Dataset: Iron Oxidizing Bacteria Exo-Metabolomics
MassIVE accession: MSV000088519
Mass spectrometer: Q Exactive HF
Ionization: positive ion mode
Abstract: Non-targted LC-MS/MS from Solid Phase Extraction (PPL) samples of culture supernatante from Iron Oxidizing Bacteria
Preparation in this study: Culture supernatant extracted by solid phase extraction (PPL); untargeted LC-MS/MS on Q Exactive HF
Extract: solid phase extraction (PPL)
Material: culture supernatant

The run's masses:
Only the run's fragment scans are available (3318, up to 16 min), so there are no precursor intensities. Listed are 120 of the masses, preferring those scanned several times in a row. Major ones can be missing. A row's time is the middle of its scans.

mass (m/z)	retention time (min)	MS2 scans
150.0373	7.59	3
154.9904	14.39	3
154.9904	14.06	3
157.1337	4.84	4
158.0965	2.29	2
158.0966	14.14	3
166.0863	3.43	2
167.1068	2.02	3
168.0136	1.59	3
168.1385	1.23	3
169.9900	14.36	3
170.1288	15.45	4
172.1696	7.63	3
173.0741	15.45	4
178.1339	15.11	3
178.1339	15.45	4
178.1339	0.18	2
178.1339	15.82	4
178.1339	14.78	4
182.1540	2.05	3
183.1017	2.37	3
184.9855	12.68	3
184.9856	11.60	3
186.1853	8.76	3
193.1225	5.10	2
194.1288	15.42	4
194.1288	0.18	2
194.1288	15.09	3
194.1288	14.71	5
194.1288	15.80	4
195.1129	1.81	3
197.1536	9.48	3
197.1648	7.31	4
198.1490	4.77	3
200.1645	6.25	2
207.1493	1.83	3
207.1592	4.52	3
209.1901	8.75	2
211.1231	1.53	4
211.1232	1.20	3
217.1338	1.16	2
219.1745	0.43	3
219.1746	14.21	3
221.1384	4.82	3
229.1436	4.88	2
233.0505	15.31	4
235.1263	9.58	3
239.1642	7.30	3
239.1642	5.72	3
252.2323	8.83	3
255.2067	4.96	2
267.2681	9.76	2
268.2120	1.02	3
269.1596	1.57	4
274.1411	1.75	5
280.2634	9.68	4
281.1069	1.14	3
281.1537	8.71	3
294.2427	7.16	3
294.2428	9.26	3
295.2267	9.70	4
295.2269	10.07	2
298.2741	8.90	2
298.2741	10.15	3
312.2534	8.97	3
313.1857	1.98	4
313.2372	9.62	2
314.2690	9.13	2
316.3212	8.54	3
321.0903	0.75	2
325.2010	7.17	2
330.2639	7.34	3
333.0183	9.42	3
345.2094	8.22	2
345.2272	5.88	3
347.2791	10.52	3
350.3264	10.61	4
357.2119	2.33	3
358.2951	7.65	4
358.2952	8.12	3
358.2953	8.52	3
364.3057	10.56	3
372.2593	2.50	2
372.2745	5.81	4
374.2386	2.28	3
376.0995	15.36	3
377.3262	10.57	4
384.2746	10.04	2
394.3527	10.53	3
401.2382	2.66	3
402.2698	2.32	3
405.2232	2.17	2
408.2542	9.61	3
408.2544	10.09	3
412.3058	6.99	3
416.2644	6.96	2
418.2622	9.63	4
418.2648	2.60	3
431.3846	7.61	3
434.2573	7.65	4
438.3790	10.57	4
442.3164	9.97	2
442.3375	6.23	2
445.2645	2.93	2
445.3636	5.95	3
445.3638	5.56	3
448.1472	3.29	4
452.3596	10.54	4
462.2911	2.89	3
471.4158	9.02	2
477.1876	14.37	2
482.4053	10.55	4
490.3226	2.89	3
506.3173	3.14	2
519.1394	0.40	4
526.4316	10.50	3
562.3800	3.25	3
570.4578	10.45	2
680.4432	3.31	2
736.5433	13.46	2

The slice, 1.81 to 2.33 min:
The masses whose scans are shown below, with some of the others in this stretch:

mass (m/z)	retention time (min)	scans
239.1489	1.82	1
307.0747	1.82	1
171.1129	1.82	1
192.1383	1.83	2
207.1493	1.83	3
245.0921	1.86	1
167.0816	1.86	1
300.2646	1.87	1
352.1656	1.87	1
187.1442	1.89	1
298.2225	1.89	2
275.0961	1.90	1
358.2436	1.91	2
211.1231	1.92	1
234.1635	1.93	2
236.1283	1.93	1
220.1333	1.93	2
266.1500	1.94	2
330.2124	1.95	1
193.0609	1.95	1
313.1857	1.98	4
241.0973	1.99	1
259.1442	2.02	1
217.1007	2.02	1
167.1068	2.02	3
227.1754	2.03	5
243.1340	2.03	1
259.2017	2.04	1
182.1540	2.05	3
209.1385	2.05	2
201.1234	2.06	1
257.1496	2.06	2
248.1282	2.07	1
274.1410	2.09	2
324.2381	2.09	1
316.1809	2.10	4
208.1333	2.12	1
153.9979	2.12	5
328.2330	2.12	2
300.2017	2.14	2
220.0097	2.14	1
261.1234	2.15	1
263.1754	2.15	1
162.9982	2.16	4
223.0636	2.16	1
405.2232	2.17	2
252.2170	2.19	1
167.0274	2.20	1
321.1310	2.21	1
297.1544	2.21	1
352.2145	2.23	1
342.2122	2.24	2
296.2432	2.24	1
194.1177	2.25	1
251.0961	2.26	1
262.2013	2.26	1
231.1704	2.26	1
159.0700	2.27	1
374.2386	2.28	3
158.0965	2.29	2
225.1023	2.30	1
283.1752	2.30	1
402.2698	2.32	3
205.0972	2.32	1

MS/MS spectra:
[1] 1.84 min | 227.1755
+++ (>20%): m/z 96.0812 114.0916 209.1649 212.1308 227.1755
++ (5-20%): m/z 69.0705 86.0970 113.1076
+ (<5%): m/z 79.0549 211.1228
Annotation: Ion formula C12H23N2O2+; adduct and structure open. (p = 0.99).
Assigned peaks: 69.0705 C5H9+ loss of C7H14N2O2 | 79.0549 C6H7+ loss of C6H16N2O2 | 86.0970 C5H12N+ loss of C7H11NO2 | 96.0812 C6H10N+ loss of C6H13NO2 | 113.1076 C6H13N2+ loss of C6H10O2 | 114.0916 C6H12NO+ loss of C6H11NO | 209.1649 C12H21N2O+ loss of H2O | 227.1755 C12H23N2O2+ (precursor)

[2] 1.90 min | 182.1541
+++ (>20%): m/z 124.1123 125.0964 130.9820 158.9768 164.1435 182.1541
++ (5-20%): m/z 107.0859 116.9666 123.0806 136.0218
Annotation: Ion formula C11H20NO+; adduct and structure open. Possibly formed in the source. (p = 0.99).
Assigned peaks: 107.0859 C8H11+ loss of C3H9NO | 123.0806 C8H11O+ loss of C3H9N | 124.1123 C8H14N+ loss of C3H6O | 125.0964 C8H13O+ loss of C3H7N | 164.1435 C11H18N+ loss of H2O | 182.1541 C11H20NO+ (precursor)

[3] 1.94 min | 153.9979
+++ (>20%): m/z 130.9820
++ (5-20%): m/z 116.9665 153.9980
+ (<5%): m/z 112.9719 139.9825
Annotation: Reads as inorganic or metal-containing ion. (p = 0.80)

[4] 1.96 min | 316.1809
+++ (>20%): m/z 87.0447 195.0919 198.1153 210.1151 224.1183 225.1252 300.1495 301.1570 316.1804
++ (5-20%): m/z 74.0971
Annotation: Ion formula probably C21H22N3+. (p = 0.77).
Assigned peaks: 74.0971 C4H12N+ | 195.0919 C13H11N2+ loss of C8H11N | 198.1153 C13H14N2+• | 210.1151 C14H14N2+• | 224.1183 C14H14N3+ loss of C7H8 | 300.1495 C20H18N3+ loss of CH4 | 316.1804 C21H22N3+ (precursor)
Structure candidates for C21H21N3 [M+H]+, most likely first: 0.27 CC1=CC(=C(c2ccc(N)cc2)c2ccc(N)c(C)c2)C=CC1=N | 0.04 CN=C1C=CC(=C(c2ccc(N)cc2)c2ccc(NC)cc2)C=C1 | 0.69 something else

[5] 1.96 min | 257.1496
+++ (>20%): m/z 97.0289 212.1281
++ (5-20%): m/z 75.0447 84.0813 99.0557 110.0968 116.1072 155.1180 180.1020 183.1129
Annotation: Ion C12H21N2O4+, likely [M+H]+ of C12H20N2O4; structure open. (p = 0.85).
Assigned peaks: 75.0447 C3H7O2+ loss of C9H14N2O2 | 84.0813 C5H10N+ loss of C7H11NO4 | 97.0289 C5H5O2+ loss of C7H16N2O2 | 99.0557 C4H7N2O+ loss of C8H14O3 | 110.0968 C7H12N+ loss of C5H9NO4 | 116.1072 C6H14NO+ loss of C6H7NO3 | 155.1180 C8H15N2O+ loss of C4H6O3 | 180.1020 C10H14NO2+ loss of C2H7NO2 | 183.1129 C9H15N2O2+ loss of C3H6O2 | 212.1281 C11H18NO3+ loss of CH3NO

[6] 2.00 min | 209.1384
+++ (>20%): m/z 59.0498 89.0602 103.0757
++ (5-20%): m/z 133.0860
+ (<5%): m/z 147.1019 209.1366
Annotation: Likely COCCOCCOCCOCCO (C9H20O5, [M+H]+). (p = 0.82). Likely class: Organooxygen compounds.
Assigned peaks: 59.0498 C3H7O+ loss of C6H14O4 | 89.0602 C4H9O2+ loss of C5H12O3 | 103.0757 C5H11O2+ loss of C4H10O3 | 133.0860 C6H13O3+ loss of C3H8O2 | 209.1366 C9H21O5+ (precursor)
Structure candidates for C9H20O5 [M+H]+, most likely first: 0.82 COCCOCCOCCOCCO | 0.18 something else

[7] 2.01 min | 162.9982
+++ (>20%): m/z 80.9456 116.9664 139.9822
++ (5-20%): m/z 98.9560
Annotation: Reads as inorganic or metal-containing ion. (p = 0.80)

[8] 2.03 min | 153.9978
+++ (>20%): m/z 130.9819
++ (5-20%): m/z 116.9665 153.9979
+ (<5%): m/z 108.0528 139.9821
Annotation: Reads as inorganic or metal-containing ion. (p = 0.80)

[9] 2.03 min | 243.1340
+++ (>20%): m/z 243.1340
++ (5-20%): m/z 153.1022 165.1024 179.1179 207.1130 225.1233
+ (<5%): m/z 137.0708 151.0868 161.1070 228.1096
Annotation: Ion C11H19N2O4+, likely [M+H]+ of C11H18N2O4; structure open. (p = 0.95).
Assigned peaks: 137.0708 C7H9N2O+ loss of C4H10O3 | 151.0868 C8H11N2O+ loss of C3H8O3 | 153.1022 C8H13N2O+ loss of C3H6O3 | 161.1070 C10H13N2+ | 165.1024 C9H13N2O+ loss of C2H6O3 | 179.1179 C10H15N2O+ loss of CH2O2 + H2O | 207.1130 C11H15N2O2+ loss of 2 H2O | 225.1233 C11H17N2O3+ loss of H2O | 243.1340 C11H19N2O4+ (precursor)

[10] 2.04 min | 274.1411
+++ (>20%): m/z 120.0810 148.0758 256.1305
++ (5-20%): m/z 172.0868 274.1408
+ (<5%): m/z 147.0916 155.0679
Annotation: Precursor loses H2O to 256.1305. Small ions: 148.0758 C9H10NO+, 120.0810 C8H10N+.

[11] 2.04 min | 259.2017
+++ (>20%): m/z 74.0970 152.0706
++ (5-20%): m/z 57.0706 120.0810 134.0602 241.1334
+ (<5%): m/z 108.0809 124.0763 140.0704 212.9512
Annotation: Candidate ion formulas, none certain: C13H27N2O3+, score 0.58. If right, neutral C13H26N2O3, [M+H]+. If C13H27N2O3+: assigned ions: 134.0602 C8H8NO+, 120.0810 C8H10N+, 108.0809 C7H10N+, 74.0970 C4H12N+, 57.0706 C4H9+.

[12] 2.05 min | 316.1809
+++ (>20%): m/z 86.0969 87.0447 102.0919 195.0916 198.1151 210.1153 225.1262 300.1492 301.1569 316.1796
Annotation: Small ions: 102.0919 C5H12NO+, 87.0447 C4H7O2+, 86.0969 C5H12N+.

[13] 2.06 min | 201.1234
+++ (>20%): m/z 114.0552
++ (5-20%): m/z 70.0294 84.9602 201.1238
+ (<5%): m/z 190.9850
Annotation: Tentatively dimorpholin-4-ylmethanone, O=C(N1CCOCC1)N1CCOCC1 (C9H16N2O3, [M+H]+). (p = 0.62).
Assigned peaks: 70.0294 C3H4NO+ loss of C6H13NO2 | 114.0552 C5H8NO2+ loss of C4H9NO | 201.1238 C9H17N2O3+ (precursor)
Structure candidates for C9H16N2O3 [M+H]+, most likely first: 0.62 dimorpholin-4-ylmethanone, O=C(N1CCOCC1)N1CCOCC1 | 0.38 something else

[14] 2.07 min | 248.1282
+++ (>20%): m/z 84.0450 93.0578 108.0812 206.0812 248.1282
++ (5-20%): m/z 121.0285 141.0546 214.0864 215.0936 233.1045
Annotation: Ion C14H18NO3+, likely [M+H]+ of C14H17NO3; structure open. (p = 0.94).
Assigned peaks: 84.0450 C4H6NO+ loss of C10H12O2 | 93.0578 C6H7N+• | 108.0812 C7H10N+ loss of C7H8O3 | 121.0285 C7H5O2+ loss of C7H13NO | 141.0546 C7H9O3+ loss of C7H9N | 206.0812 C11H12NO3+ loss of C3H6 | 214.0864 C13H12NO2+ | 233.1045 C13H15NO3+• | 248.1282 C14H18NO3+ (precursor)

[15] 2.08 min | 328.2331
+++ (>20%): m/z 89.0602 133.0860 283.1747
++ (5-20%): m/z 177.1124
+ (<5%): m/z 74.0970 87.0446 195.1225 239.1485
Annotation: Tentatively CCOCCOCCOCCOCCOCCOCCO (C14H30O7, [M+NH4]+). (p = 0.62). Likely class: Organooxygen compounds.
Assigned peaks: 89.0602 C4H9O2+ | 133.0860 C6H13O3+ | 177.1124 C8H17O4+
Structure candidates for C14H30O7 [M+NH4]+, most likely first: 0.62 CCOCCOCCOCCOCCOCCOCCO | 0.38 something else

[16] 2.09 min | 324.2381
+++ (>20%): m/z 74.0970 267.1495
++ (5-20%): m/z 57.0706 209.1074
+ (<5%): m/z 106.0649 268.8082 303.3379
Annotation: Small ions: 74.0970 C4H12N+, 57.0706 C4H9+.

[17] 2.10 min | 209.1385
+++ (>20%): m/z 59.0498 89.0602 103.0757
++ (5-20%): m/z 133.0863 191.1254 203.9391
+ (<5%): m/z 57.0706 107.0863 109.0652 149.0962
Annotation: Likely COCCOCCOCCOCCO (C9H20O5, [M+H]+). (p = 0.81). Likely class: Organooxygen compounds.
Assigned peaks: 57.0706 C4H9+ loss of C5H12O5 | 59.0498 C3H7O+ loss of C6H14O4 | 89.0602 C4H9O2+ loss of C5H12O3 | 103.0757 C5H11O2+ loss of C4H10O3 | 107.0863 C8H11+ | 133.0863 C6H13O3+ loss of C3H8O2
Structure candidates for C9H20O5 [M+H]+, most likely first: 0.81 COCCOCCOCCOCCO | 0.19 something else

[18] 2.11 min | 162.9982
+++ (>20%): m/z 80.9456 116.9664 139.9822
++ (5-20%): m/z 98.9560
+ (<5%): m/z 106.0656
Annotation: Reads as inorganic or metal-containing ion. (p = 0.80)

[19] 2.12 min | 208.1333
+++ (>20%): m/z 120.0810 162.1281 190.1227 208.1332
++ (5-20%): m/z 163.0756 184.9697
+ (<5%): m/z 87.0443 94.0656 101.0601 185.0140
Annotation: Ion formula C12H18NO2+; adduct and structure open. (p = 1.00).
Assigned peaks: 94.0656 C6H8N+ loss of C6H10O2 | 101.0601 C5H9O2+ loss of C7H9N | 120.0810 C8H10N+ loss of C4H8O2 | 162.1281 C11H16N+ loss of CH2O2 | 163.0756 C10H11O2+ loss of C2H7N | 190.1227 C12H16NO+ loss of H2O | 208.1332 C12H18NO2+ (precursor)

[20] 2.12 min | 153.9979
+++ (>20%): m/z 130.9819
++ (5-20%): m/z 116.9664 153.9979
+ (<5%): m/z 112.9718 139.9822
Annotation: Reads as inorganic or metal-containing ion. (p = 0.80)

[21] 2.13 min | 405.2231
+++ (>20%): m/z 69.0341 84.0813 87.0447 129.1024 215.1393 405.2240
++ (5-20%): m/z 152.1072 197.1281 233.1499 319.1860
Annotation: Ion C18H33N2O8+, likely [M+H]+ of C18H32N2O8; structure open. (p = 0.98). Likely class: Peptidomimetics.
Assigned peaks: 69.0341 C4H5O+ | 84.0813 C5H10N+ | 87.0447 C4H7O2+ | 129.1024 C6H13N2O+ | 152.1072 C9H14NO+ | 215.1393 C10H19N2O3+ loss of C8H14O5 | 233.1499 C10H21N2O4+ loss of C8H12O4 | 405.2240 C18H33N2O8+ (precursor)

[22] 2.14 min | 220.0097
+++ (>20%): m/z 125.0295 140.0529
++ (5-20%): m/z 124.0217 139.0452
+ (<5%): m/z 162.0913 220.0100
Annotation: Ion formula probably C7H10NO3S2+. (p = 0.65).
Assigned peaks: 124.0217 C6H6NS+ loss of CH4O3S | 125.0295 C6H7NS+• | 139.0452 C7H9NS+• | 140.0529 C7H10NS+ loss of SO3 | 220.0100 C7H10NO3S2+ (precursor)

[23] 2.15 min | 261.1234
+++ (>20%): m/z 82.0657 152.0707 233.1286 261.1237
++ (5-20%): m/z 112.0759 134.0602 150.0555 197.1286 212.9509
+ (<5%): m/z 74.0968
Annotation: Ion formula C14H17N2O3+; adduct and structure open. (p = 0.99).
Assigned peaks: 74.0968 C4H12N+ loss of C10H5NO3 | 82.0657 C5H8N+ loss of C9H9NO3 | 112.0759 C6H10NO+ loss of C8H7NO2 | 134.0602 C8H8NO+ loss of C6H9NO2 | 150.0555 C8H8NO2+ loss of C6H9NO | 152.0707 C8H10NO2+ loss of C6H7NO | 233.1286 C13H17N2O2+ loss of CO | 261.1237 C14H17N2O3+ (precursor)

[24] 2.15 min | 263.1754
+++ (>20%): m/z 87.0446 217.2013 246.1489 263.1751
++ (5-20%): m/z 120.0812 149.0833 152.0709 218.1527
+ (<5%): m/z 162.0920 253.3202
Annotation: Ion formula C15H23N2O2+; adduct and structure open. (p = 0.93).
Assigned peaks: 87.0446 C4H7O2+ loss of C11H16N2 | 120.0812 C8H10N+ loss of C7H13NO2 | 152.0709 C8H10NO2+ loss of C7H13N | 162.0920 C10H12NO+ loss of C5H11NO | 246.1489 C15H20NO2+ loss of NH3 | 263.1751 C15H23N2O2+ (precursor)

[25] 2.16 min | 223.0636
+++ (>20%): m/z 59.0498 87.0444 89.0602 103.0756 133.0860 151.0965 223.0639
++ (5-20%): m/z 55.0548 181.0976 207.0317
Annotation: Small ions: 133.0860 C6H13O3+, 103.0756 C5H11O2+, 89.0602 C4H9O2+, 87.0444 C4H7O2+, 59.0498 C3H7O+, 55.0548 C4H7+.

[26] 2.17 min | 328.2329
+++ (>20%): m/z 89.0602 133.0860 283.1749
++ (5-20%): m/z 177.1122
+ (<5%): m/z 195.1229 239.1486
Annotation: Tentatively CCOCCOCCOCCOCCOCCOCCO (C14H30O7, [M+NH4]+). (p = 0.63).
Assigned peaks: 89.0602 C4H9O2+ | 133.0860 C6H13O3+ | 177.1122 C8H17O4+
Structure candidates for C14H30O7 [M+NH4]+, most likely first: 0.63 CCOCCOCCOCCOCCOCCOCCO | 0.37 something else

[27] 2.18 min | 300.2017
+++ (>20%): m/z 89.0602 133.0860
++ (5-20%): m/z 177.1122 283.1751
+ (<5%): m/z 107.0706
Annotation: Hexaethylene glycol, OCCOCCOCCOCCOCCOCCO; C12H26O7, [M+NH4]+. No standard was run. (p = 0.94). Likely class: Organooxygen compounds.
Assigned peaks: 89.0602 C4H9O2+ | 133.0860 C6H13O3+ | 283.1751 C12H27O7+ loss of NH3
Structure candidates for C12H26O7 [M+NH4]+, most likely first: 0.94 Hexaethylene glycol, OCCOCCOCCOCCOCCOCCO | 0.06 something else

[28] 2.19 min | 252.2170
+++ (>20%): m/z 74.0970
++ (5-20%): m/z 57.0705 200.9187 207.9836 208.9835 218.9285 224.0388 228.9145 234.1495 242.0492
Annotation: Small ions: 74.0970 C4H12N+.

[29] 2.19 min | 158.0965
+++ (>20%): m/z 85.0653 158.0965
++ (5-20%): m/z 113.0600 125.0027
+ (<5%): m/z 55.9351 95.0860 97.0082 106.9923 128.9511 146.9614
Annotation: Not annotated.

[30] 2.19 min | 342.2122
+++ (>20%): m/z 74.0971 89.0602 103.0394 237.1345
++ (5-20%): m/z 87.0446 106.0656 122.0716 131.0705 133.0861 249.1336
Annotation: Ion formula probably C14H32NO8+. (p = 0.60).
Assigned peaks: 87.0446 C4H7O2+ | 89.0602 C4H9O2+ | 103.0394 C4H7O3+ | 131.0705 C6H11O3+ | 133.0861 C6H13O3+ | 237.1345 C10H21O6+ loss of C4H11NO2 | 249.1336 C11H21O6+

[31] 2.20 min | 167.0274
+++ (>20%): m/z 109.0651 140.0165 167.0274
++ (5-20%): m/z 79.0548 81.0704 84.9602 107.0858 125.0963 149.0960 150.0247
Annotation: Candidate ion formulas, none certain: C7H7N2OS+, score 0.71. If right, neutral C7H6N2OS, [M+H]+. If C7H7N2OS+: fragments: 140.0165 C6H6NOS+, 79.0548 C6H7+. Precursor loses HCN to 140.0165.

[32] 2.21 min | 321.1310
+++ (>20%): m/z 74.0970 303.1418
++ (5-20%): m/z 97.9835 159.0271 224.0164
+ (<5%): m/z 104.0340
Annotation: Appears at about the same time as scan 27, and together they fit one molecule, C12H26O7, as [M+NH4]+ there and [M+K]+ here. So this ion is probably C12H26KO7+.

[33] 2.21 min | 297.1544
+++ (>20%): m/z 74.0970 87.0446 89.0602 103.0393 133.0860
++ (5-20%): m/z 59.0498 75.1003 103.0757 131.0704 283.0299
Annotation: Ion C12H25O8+, likely [M+H]+ of C12H24O8; structure open. (p = 0.97).
Assigned peaks: 59.0498 C3H7O+ | 87.0446 C4H7O2+ | 89.0602 C4H9O2+ | 103.0393 C4H7O3+ loss of C8H18O5 | 103.0757 C5H11O2+ loss of C7H14O6 | 131.0704 C6H11O3+ loss of C6H14O5 | 133.0860 C6H13O3+ loss of C6H12O5

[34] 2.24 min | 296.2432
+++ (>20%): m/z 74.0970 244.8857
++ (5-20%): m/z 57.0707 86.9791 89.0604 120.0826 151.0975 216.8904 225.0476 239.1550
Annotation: Small ions: 151.0975 C6H15O4+, 89.0604 C4H9O2+, 74.0970 C4H12N+.

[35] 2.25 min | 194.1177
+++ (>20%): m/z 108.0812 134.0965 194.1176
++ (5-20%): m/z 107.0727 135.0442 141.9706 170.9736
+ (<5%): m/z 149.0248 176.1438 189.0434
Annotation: Ion C11H16NO2+, likely [M+H]+ of C11H15NO2; structure open. (p = 0.96).
Assigned peaks: 108.0812 C7H10N+ loss of C4H6O2 | 134.0965 C9H12N+ loss of C2H4O2 | 135.0442 C8H7O2+ loss of C3H9N | 194.1176 C11H16NO2+ (precursor)

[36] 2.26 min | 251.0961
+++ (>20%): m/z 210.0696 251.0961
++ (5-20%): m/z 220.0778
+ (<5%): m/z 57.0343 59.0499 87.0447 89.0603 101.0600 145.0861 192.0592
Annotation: Ion formula C11H15N4OS+; adduct and structure open. (p = 0.99).
Assigned peaks: 57.0343 C3H5O+ loss of C8H10N4S | 59.0499 C3H7O+ loss of C8H8N4S | 192.0592 C9H10N3S+ loss of C2H5NO | 210.0696 C9H12N3OS+ loss of C2H3N | 220.0778 C10H12N4S+• | 251.0961 C11H15N4OS+ (precursor)

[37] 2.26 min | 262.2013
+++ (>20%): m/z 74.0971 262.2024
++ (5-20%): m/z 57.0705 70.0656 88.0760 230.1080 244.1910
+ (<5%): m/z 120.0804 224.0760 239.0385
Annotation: Ion formula C13H28NO4+; adduct and structure open. Possibly formed in the source. (p = 0.93).
Assigned peaks: 57.0705 C4H9+ | 70.0656 C4H8N+ loss of C9H20O4 | 74.0971 C4H12N+ loss of C9H16O4 | 88.0760 C4H10NO+ loss of C9H18O3 | 244.1910 C13H26NO3+ loss of H2O | 262.2024 C13H28NO4+ (precursor)

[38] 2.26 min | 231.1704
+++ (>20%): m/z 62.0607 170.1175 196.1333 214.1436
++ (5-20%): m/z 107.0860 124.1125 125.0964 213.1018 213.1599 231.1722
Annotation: Tentatively N'-(2-hydroxyethyl)nonanediamide, NC(=O)CCCCCCCC(=O)NCCO (C11H22N2O3, [M+H]+). (p = 0.51).
Assigned peaks: 62.0607 C2H8NO+ loss of C9H15NO2 | 107.0860 C8H11+ | 124.1125 C8H14N+ loss of C3H9NO3 | 125.0964 C8H13O+ loss of C3H10N2O2 | 170.1175 C9H16NO2+ loss of C2H7NO | 196.1333 C11H18NO2+ loss of H2O + NH3 | 213.1599 C11H21N2O2+ loss of H2O | 214.1436 C11H20NO3+ loss of NH3 | 231.1722 C11H23N2O3+ (precursor)
Structure candidates for C11H22N2O3 [M+H]+, most likely first: 0.51 N'-(2-hydroxyethyl)nonanediamide, NC(=O)CCCCCCCC(=O)NCCO | 0.49 something else

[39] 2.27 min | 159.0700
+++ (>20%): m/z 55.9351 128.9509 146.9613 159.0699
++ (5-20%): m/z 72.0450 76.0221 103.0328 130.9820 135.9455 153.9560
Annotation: No annotation.

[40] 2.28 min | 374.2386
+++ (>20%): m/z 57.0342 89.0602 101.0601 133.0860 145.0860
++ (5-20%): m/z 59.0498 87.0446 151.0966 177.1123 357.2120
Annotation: Tentatively 1,3-bis[2-[2-(2-hydroxyethoxy)ethoxy]ethoxy]propan-2-ol, OCCOCCOCCOCC(O)COCCOCCOCCO or a related isomer (C15H32O9, [M+NH4]+). (p = 0.51). Likely class: Glycerolipids.
Assigned peaks: 57.0342 C3H5O+ | 59.0498 C3H7O+ | 87.0446 C4H7O2+ | 89.0602 C4H9O2+ | 101.0601 C5H9O2+ | 133.0860 C6H13O3+ | 145.0860 C7H13O3+ | 151.0966 C6H15O4+ | 177.1123 C8H17O4+ | 357.2120 C15H33O9+ loss of NH3
Structure candidates for C15H32O9 [M+NH4]+, most likely first: 0.32 1,3-bis[2-[2-(2-hydroxyethoxy)ethoxy]ethoxy]propan-2-ol, OCCOCCOCCOCC(O)COCCOCCOCCO | 0.07 OCCOCCOCC(COCCOCCO)OCCOCCO | 0.04 OCCOCCOCCOCCOCCOCCOCC(O)CO | 0.57 something else

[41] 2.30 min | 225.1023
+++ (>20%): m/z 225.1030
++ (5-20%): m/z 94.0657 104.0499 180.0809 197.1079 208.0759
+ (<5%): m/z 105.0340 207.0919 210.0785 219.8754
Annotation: Ion formula C14H13N2O+; adduct and structure open. (p = 0.99).
Assigned peaks: 94.0657 C6H8N+ loss of C8H5NO | 104.0499 C7H6N+ loss of C7H7NO | 105.0340 C7H5O+ loss of C7H8N2 | 180.0809 C13H10N+ loss of CH3NO | 197.1079 C13H13N2+ loss of CO | 207.0919 C14H11N2+ loss of H2O | 208.0759 C14H10NO+ loss of NH3 | 225.1030 C14H13N2O+ (precursor)

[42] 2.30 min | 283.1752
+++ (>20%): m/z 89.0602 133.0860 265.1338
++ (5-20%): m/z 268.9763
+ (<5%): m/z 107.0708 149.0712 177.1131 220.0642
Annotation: Hexaethylene glycol, OCCOCCOCCOCCOCCOCCO; C12H26O7, [M+H]+. No standard was run. (p = 0.90). Likely class: Organooxygen compounds.
Assigned peaks: 89.0602 C4H9O2+ loss of C8H18O5 | 133.0860 C6H13O3+ loss of C6H14O4
Structure candidates for C12H26O7 [M+H]+, most likely first: 0.90 Hexaethylene glycol, OCCOCCOCCOCCOCCOCCO | 0.10 something else

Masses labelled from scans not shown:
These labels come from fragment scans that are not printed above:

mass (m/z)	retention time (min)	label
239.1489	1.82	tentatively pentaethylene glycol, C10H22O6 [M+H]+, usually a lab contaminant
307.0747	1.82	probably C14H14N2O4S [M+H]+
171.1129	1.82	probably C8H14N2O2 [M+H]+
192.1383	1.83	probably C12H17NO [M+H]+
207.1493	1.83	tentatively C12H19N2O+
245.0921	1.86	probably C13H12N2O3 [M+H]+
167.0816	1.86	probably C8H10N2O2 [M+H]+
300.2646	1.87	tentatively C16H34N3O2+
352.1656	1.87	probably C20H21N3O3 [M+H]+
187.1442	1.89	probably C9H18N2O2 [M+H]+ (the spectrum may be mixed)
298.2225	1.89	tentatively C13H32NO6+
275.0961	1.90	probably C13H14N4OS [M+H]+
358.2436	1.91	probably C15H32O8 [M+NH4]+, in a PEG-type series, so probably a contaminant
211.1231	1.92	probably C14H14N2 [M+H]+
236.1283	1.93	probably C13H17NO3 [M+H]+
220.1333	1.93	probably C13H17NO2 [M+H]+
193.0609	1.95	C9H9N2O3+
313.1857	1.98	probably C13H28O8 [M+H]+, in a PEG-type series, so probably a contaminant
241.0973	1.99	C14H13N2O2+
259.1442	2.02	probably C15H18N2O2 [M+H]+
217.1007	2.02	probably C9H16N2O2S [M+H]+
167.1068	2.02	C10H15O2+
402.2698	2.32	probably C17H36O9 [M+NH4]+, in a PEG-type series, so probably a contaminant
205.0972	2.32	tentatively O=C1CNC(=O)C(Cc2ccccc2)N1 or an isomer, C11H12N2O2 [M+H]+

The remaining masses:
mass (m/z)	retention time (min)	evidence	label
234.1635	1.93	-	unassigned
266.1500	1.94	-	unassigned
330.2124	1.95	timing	probably [M+NH4]+ of the molecule that gives 313.1857 (C13H28O8), in a PEG-type series, so probably a contaminant
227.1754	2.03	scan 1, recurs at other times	C12H23N2O2+ (perhaps background, or a peak's tail)
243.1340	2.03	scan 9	probably C11H18N2O4 [M+H]+
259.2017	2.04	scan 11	unassigned
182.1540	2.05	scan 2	C11H20NO+
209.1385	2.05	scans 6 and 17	likely COCCOCCOCCOCCO, C9H20O5 [M+H]+, usually a lab contaminant
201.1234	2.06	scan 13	tentatively dimorpholin-4-ylmethanone, C9H16N2O3 [M+H]+, usually a lab contaminant
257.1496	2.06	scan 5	probably C12H20N2O4 [M+H]+
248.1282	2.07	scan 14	probably C14H17NO3 [M+H]+
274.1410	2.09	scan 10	unassigned
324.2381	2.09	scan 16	unassigned
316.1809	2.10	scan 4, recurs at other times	tentatively C21H22N3+ (perhaps background, or a peak's tail)
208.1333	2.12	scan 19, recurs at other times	C12H18NO2+ (perhaps background, or a peak's tail)
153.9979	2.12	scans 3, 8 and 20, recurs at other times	probably an inorganic or metal-containing ion (perhaps background, or a peak's tail)
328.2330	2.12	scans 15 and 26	tentatively CCOCCOCCOCCOCCOCCOCCO, C14H30O7 [M+NH4]+, usually a lab contaminant
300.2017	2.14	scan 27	Hexaethylene glycol, C12H26O7 [M+NH4]+, usually a lab contaminant
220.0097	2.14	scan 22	tentatively C7H10NO3S2+
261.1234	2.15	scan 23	C14H17N2O3+
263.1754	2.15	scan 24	C15H23N2O2+
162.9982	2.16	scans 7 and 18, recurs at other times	probably an inorganic or metal-containing ion (perhaps background, or a peak's tail)
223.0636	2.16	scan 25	unassigned
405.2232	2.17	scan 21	probably C18H32N2O8 [M+H]+
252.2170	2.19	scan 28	unassigned
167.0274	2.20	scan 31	unassigned
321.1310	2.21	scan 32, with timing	probably [M+K]+ of the molecule that gives 300.2017 (Hexaethylene glycol), usually a lab contaminant
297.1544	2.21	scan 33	probably C12H24O8 [M+H]+
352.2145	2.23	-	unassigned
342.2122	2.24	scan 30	tentatively C14H32NO8+
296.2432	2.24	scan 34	unassigned
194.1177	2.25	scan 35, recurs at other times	probably C11H15NO2 [M+H]+ (perhaps background, or a peak's tail)
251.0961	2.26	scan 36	C11H15N4OS+
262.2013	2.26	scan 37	C13H28NO4+
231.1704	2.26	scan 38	tentatively N'-(2-hydroxyethyl)nonanediamide, C11H22N2O3 [M+H]+
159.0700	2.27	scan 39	unassigned
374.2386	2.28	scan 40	tentatively 1,3-bis[2-[2-(2-hydroxyethoxy)ethoxy]ethoxy]propan-2-ol or an isomer, C15H32O9 [M+NH4]+, usually a lab contaminant
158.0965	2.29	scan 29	unassigned
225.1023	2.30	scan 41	C14H13N2O+
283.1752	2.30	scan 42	Hexaethylene glycol, C12H26O7 [M+H]+, usually a lab contaminant

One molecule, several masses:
- At 1.98 min, 2 masses probably come from one molecule, C13H28O8, in a PEG-type series, so probably a contaminant: 313.1857 [M+H]+ and 330.2124 [M+NH4]+.
- At 2.14 min, 2 masses probably come from one molecule, Hexaethylene glycol (C12H26O7), usually a lab contaminant: 300.2017 [M+NH4]+ and 321.1310 [M+K]+.